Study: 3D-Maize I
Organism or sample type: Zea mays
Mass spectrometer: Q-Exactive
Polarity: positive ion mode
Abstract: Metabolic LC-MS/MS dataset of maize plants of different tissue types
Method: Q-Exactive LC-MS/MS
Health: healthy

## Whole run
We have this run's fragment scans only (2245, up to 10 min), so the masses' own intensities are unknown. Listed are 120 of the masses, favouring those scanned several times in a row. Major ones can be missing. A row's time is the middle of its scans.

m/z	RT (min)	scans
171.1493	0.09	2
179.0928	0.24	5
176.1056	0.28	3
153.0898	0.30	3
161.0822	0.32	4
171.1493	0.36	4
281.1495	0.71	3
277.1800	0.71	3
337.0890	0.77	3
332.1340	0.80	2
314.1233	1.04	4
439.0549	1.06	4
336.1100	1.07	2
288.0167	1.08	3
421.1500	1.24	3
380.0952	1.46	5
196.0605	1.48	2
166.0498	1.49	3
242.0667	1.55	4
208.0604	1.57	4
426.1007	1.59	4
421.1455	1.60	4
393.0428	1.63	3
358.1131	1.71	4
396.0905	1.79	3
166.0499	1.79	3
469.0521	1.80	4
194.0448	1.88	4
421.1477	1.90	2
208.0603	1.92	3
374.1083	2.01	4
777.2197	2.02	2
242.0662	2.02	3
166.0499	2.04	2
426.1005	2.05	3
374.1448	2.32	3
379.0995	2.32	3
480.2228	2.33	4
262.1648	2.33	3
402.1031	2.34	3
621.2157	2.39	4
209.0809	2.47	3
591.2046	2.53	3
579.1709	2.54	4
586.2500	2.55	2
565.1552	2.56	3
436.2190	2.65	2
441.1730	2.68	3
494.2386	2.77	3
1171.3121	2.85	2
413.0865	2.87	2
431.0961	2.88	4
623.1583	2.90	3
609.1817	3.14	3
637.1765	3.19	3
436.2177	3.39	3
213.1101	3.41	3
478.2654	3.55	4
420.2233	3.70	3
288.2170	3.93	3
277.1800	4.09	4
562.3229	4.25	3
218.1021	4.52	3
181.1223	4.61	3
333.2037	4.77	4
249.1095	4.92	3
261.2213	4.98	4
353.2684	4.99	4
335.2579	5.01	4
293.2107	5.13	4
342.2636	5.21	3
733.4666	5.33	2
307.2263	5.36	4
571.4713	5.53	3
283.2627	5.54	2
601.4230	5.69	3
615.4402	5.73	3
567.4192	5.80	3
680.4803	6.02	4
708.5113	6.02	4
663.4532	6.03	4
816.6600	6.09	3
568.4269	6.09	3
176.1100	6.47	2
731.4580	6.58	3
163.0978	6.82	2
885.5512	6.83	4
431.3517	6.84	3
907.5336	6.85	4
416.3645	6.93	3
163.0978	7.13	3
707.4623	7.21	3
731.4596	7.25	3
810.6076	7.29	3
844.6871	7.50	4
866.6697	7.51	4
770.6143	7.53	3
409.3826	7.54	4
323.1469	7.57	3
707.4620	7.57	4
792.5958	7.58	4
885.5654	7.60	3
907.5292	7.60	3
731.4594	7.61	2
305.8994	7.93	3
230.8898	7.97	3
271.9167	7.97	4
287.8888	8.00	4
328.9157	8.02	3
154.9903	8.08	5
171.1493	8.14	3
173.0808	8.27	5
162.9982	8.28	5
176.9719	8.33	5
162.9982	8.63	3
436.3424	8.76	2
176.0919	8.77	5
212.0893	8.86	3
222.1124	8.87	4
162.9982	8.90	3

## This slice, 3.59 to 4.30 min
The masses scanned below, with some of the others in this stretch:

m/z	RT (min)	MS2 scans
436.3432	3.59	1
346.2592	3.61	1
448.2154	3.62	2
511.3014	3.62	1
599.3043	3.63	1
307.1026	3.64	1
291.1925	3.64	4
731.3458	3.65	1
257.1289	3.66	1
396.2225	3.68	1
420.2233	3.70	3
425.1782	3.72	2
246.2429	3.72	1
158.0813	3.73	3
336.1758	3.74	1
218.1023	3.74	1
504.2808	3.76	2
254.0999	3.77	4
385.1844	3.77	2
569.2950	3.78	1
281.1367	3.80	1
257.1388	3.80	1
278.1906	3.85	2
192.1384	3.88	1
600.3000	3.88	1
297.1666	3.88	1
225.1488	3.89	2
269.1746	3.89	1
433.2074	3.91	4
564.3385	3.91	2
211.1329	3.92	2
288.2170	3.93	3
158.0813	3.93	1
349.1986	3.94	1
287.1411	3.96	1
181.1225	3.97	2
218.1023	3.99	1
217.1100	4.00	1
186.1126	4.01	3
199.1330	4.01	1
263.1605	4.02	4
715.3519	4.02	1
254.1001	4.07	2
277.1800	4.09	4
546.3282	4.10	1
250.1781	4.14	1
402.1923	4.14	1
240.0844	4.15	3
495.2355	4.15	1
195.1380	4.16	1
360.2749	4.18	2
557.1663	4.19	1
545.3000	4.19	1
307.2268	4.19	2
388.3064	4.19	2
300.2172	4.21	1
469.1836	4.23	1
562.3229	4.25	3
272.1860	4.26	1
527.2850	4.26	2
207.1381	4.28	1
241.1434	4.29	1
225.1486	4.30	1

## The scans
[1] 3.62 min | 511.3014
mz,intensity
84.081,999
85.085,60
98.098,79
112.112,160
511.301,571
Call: Small ions: 112.112 C7H14N+, 84.081 C5H10N+. No formula scored well. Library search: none.

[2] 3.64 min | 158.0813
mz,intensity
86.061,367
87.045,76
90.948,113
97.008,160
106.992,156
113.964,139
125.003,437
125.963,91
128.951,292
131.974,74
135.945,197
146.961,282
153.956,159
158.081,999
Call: The ion is C7H12NO3+. This ion alone may not settle the call. Some main peaks are unassigned, so the spectrum may be mixed.

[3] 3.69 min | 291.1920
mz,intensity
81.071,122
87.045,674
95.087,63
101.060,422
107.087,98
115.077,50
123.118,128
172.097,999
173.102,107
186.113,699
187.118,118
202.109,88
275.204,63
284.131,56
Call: Small ions: 101.060 C5H9O2+, 87.045 C4H7O2+. Candidate ion formulas, none certain: C13H27N2O5+, score 0.14. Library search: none.

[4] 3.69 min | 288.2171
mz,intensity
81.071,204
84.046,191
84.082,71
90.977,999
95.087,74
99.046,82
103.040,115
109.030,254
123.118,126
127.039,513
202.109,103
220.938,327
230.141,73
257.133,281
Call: Tentative composition C15H30NO4+. Some main peaks are unassigned, so the spectrum may be mixed.

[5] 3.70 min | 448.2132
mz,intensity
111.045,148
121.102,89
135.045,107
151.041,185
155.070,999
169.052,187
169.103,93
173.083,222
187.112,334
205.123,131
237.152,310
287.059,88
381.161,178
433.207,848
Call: No formula scored well. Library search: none.

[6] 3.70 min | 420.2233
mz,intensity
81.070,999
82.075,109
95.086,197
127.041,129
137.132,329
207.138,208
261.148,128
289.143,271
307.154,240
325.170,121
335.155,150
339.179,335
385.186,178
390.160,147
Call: Tentative composition C19H34NO9+. This ion alone may not settle the call.
Peak formulas, by exact mass:
385.186: C19H29O8+ loss of H2O + NH3
339.179: C18H27O6+
307.154: C17H23O5+
289.143: C17H21O4+
207.138: C13H19O2+
137.132: C10H17+
95.086: C7H11+
81.070: C6H9+

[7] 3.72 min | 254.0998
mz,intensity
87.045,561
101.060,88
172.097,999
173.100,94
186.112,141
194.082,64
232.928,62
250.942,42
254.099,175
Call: [M+Na]+ of C10H17NO5; best candidate, uncertain: 2-[acetyl(2-acetyloxyethyl)amino]ethyl acetate, CC(=O)OCCN(CCOC(C)=O)C(C)=O. Class: Carboxylic acids and derivatives.
Candidates for C10H17NO5 [M+Na]+, with the chance of each:
0.64 2-[acetyl(2-acetyloxyethyl)amino]ethyl acetate, CC(=O)OCCN(CCOC(C)=O)C(C)=O
0.36 none of these
Peak formulas, by exact mass:
254.099: C10H17NNaO5+ (precursor)
194.082: C10H12NO3+
186.112: C9H16NO3+ loss of CHNaO2
172.097: C8H14NO3+ loss of C2H3NaO2
101.060: C5H9O2+ loss of C5H8NNaO3
87.045: C4H7O2+ loss of C6H10NNaO3

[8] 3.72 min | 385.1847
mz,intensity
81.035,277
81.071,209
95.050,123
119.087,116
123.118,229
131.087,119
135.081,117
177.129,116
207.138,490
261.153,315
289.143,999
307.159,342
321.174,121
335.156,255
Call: Small ions: 135.081 C9H11O+. No formula scored well. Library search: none.

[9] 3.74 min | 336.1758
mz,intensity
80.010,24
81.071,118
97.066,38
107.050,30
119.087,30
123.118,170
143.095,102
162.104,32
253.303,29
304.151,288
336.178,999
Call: Neutral losses: CH4O to 304.151. Small ions: 107.050 C7H7O+. No formula scored well. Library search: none.

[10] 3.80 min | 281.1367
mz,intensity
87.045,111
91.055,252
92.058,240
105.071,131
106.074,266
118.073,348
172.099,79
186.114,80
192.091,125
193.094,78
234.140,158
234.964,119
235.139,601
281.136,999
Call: Small ions: 91.055 C7H7+, 87.045 C4H7O2+. No formula scored well. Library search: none.

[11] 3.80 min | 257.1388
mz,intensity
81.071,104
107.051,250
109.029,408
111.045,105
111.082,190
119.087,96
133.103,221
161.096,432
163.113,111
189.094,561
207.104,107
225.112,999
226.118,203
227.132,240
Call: Tentative composition C13H21O5+. The call may need more than this one scan.
Peak formulas, by exact mass:
225.112: C12H17O4+ loss of CH4O
163.113: C11H15O+ loss of C2H6O4
161.096: C11H13O+
119.087: C9H11+ loss of C4H10O5
111.045: C6H7O2+ loss of C7H14O3
109.029: C6H5O2+ loss of C7H16O3
81.071: C6H9+ loss of C7H12O5

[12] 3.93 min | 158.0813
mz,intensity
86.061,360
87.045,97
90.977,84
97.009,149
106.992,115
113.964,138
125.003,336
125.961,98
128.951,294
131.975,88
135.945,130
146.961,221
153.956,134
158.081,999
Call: The ion is C7H12NO3+. This ion alone may not settle the call. Some main peaks are unassigned, so the spectrum may be mixed.

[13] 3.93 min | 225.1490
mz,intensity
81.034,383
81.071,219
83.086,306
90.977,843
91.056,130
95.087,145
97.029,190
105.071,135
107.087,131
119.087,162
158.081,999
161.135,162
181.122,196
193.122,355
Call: Ion C13H21O3+, likely [M+H]+ of C13H20O3; structure open. Some main peaks are unassigned, so the spectrum may be mixed.

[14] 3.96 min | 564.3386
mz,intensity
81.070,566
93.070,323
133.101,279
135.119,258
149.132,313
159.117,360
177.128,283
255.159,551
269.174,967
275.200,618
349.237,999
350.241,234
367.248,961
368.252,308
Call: Tentative composition C27H50NO11+. This ion alone may not settle the call.
Peak formulas, by exact mass:
367.248: C21H35O5+ loss of C6H15NO6
275.200: C18H27O2+
269.174: C15H25O4+
255.159: C14H23O4+
177.128: C12H17O+
159.117: C12H15+
149.132: C11H17+
133.101: C10H13+
93.070: C7H9+
81.070: C6H9+

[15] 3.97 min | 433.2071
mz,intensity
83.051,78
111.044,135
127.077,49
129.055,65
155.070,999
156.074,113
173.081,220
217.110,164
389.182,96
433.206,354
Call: [M+H]+ of C20H32O10; best candidate, uncertain: 1,4,7,14,17,20-hexaoxacyclohexacosane-8,13,21,26-tetrone, O=C1CCCCC(=O)OCCOCCOC(=O)CCCCC(=O)OCCOCCO1. Class: Carboxylic acids and derivatives.
Candidates for C20H32O10 [M+H]+, with the chance of each:
0.67 1,4,7,14,17,20-hexaoxacyclohexacosane-8,13,21,26-tetrone, O=C1CCCCC(=O)OCCOCCOC(=O)CCCCC(=O)OCCOCCO1
0.33 none of these
Peak formulas, by exact mass:
433.206: C20H33O10+ (precursor)
389.182: C18H29O9+ loss of C2H4O
173.081: C8H13O4+
155.070: C8H11O3+
129.055: C6H9O3+
111.044: C6H7O2+

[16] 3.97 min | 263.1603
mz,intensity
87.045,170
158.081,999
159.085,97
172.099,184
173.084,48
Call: Tentative composition C11H23N2O5+.
Candidates, with the chance of each:
0.06 NCCOCCOCCNC(=O)CCCC(=O)O as [M+H]+
0.06 2-(butanoylamino)-5-ethoxy-5-oxopentanoic acid, CCCC(=O)NC(CCC(=O)OCC)C(=O)O as [M+NH4]+
0.88 none of these
Peak formulas, by exact mass:
172.099: C11H12N2+•
158.081: C7H12NO3+ loss of C4H11NO2

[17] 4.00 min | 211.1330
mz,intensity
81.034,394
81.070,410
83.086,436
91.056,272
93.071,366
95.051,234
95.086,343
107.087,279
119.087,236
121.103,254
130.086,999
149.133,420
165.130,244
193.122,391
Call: Ion C12H19O3+, likely [M+H]+ of C12H18O3; structure open.

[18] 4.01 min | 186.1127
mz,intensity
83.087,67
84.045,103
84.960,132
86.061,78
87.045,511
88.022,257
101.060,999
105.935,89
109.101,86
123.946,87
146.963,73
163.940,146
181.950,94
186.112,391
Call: Tentative composition C9H16NO3+.
Peak formulas, by exact mass:
186.112: C9H16NO3+ (precursor)
109.101: C8H13+ loss of CH3NO3
101.060: C5H9O2+ loss of C4H7NO
87.045: C4H7O2+ loss of C5H9NO
84.045: C4H6NO+ loss of C5H10O2

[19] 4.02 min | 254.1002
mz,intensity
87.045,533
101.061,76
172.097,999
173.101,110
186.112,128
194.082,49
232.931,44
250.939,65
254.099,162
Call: [M+Na]+ of C10H17NO5; best candidate, uncertain: 2-[acetyl(2-acetyloxyethyl)amino]ethyl acetate, CC(=O)OCCN(CCOC(C)=O)C(C)=O. Class: Carboxylic acids and derivatives.
Candidates for C10H17NO5 [M+Na]+, with the chance of each:
0.64 2-[acetyl(2-acetyloxyethyl)amino]ethyl acetate, CC(=O)OCCN(CCOC(C)=O)C(C)=O
0.36 none of these
Peak formulas, by exact mass:
254.099: C10H17NNaO5+ (precursor)
194.082: C10H12NO3+
186.112: C9H16NO3+ loss of CHNaO2
172.097: C8H14NO3+ loss of C2H3NaO2
87.045: C4H7O2+ loss of C6H10NNaO3

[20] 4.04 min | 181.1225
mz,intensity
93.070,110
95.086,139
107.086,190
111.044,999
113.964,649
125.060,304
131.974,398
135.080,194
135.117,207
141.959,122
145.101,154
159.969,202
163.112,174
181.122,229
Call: Ion C11H17O2+, likely [M+H]+ of C11H16O2; structure open.
Peak formulas, by exact mass:
181.122: C11H17O2+ (precursor)
163.112: C11H15O+ loss of H2O
145.101: C11H13+ loss of 2 H2O
135.117: C10H15+ loss of CH2O2
135.080: C9H11O+ loss of C2H6O
125.060: C7H9O2+ loss of C4H8
111.044: C6H7O2+ loss of C5H10
107.086: C8H11+ loss of C3H6O2
95.086: C7H11+ loss of C4H6O2
93.070: C7H9+ loss of C4H8O2

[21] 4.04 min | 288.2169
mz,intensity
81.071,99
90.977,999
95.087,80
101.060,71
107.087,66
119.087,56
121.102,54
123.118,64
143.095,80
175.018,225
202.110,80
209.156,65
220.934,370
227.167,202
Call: Tentative composition C15H30NO4+. A better scan would help confirm this. Some main peaks are unassigned, so the spectrum may be mixed.

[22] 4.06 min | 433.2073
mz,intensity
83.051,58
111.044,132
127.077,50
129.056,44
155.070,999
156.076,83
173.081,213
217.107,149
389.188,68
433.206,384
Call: Tentative composition C20H33O10+. This ion alone may not settle the call.
Peak formulas, by exact mass:
433.206: C20H33O10+ (precursor)
217.107: C10H17O5+
173.081: C8H13O4+
155.070: C8H11O3+
111.044: C6H7O2+

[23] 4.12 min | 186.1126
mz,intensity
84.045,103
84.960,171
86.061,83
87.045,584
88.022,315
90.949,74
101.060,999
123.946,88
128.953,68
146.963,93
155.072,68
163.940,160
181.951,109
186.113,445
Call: Tentative composition C9H16NO3+.
Peak formulas, by exact mass:
186.113: C9H16NO3+ (precursor)
101.060: C5H9O2+ loss of C4H7NO
87.045: C4H7O2+ loss of C5H9NO
84.045: C4H6NO+ loss of C5H10O2

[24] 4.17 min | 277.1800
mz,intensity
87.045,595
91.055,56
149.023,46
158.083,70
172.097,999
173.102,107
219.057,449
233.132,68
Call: Tentative composition C17H25O3+. The call may need more than this one scan. Some main peaks are unassigned, so the spectrum may be mixed.

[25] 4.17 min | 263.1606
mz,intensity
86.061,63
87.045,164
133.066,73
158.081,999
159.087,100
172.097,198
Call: Tentative composition C11H23N2O5+. A better scan would help confirm this.
Peak formulas, by exact mass:
172.097: C8H14NO3+ loss of C3H9NO2
158.081: C7H12NO3+ loss of C4H11NO2

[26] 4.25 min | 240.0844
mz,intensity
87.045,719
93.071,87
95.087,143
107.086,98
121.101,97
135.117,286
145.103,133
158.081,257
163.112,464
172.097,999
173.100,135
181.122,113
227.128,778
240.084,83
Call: The ion is C9H15NNaO5+. This ion alone may not settle the call.

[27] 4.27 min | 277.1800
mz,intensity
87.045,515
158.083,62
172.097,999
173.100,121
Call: Tentative composition C17H25O3+. A better scan would help confirm this. Some main peaks are unassigned, so the spectrum may be mixed.

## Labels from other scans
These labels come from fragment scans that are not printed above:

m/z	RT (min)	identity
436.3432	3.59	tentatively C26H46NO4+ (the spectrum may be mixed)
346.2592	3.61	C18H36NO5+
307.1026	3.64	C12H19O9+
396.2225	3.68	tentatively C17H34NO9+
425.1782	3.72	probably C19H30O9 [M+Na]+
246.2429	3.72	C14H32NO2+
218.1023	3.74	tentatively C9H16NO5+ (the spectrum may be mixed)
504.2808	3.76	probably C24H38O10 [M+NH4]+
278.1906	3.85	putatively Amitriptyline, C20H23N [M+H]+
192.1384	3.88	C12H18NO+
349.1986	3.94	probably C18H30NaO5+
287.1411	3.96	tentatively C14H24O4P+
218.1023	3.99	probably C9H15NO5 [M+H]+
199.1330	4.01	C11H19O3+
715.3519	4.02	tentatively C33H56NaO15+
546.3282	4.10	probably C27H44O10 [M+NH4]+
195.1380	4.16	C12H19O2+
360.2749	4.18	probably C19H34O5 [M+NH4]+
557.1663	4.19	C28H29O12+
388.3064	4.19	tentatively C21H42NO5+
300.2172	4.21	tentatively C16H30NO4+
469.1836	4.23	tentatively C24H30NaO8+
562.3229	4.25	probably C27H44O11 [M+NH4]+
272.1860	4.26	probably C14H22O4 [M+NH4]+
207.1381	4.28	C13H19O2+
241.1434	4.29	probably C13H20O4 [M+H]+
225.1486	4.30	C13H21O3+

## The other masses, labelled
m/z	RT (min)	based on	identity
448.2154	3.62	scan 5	no label
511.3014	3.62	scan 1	no label
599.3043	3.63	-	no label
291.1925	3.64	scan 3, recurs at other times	no label (perhaps background, or a peak's tail)
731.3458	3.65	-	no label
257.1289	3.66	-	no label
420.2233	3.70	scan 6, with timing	probably [M+NH4]+ of the molecule that gives 425.1782 (C19H30O9)
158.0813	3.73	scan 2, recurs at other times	probably C7H12NO3+ (the spectrum may be mixed) (perhaps background, or a peak's tail)
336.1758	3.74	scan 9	no label
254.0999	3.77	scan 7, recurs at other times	tentatively 2-[acetyl(2-acetyloxyethyl)amino]ethyl acetate, C10H17NO5 [M+Na]+, usually a lab contaminant (perhaps background, or a peak's tail)
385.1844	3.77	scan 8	no label
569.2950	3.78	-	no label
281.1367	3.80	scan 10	no label
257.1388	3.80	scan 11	tentatively C13H21O5+
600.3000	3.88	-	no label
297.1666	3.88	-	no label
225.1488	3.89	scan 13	probably C13H20O3 [M+H]+ (the spectrum may be mixed)
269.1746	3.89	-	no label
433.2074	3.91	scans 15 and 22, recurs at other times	tentatively 1,4,7,14,17,20-hexaoxacyclohexacosane-8,13,21,26-tetrone, C20H32O10 [M+H]+, usually a lab contaminant (perhaps background, or a peak's tail)
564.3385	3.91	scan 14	tentatively C27H50NO11+
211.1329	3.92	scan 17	probably C12H18O3 [M+H]+
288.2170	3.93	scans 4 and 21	tentatively C15H30NO4+ (the spectrum may be mixed)
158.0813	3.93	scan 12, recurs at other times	probably C7H12NO3+ (the spectrum may be mixed) (perhaps background, or a peak's tail)
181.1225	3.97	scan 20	probably C11H16O2 [M+H]+
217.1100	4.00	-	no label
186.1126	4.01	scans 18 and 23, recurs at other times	tentatively C9H16NO3+ (perhaps background, or a peak's tail)
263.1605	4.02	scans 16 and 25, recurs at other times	tentatively C11H23N2O5+ (perhaps background, or a peak's tail)
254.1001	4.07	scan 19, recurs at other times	tentatively 2-[acetyl(2-acetyloxyethyl)amino]ethyl acetate, C10H17NO5 [M+Na]+, usually a lab contaminant (perhaps background, or a peak's tail)
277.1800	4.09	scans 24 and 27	tentatively C17H25O3+ (the spectrum may be mixed)
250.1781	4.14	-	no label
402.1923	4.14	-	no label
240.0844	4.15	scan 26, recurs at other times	probably C9H15NNaO5+ (perhaps background, or a peak's tail)
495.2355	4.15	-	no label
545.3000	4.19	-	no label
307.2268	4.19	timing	probably [M+H-2H2O]+ of the molecule that gives 360.2749 (C19H34O5)
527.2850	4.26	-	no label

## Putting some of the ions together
- At 3.72 min, 2 masses probably come from one molecule, C19H30O9: 425.1782 [M+Na]+ and 420.2233 [M+NH4]+.
- At 4.18 min, 2 masses probably come from one molecule, C19H34O5: 360.2749 [M+NH4]+ and 307.2268 [M+H-2H2O]+.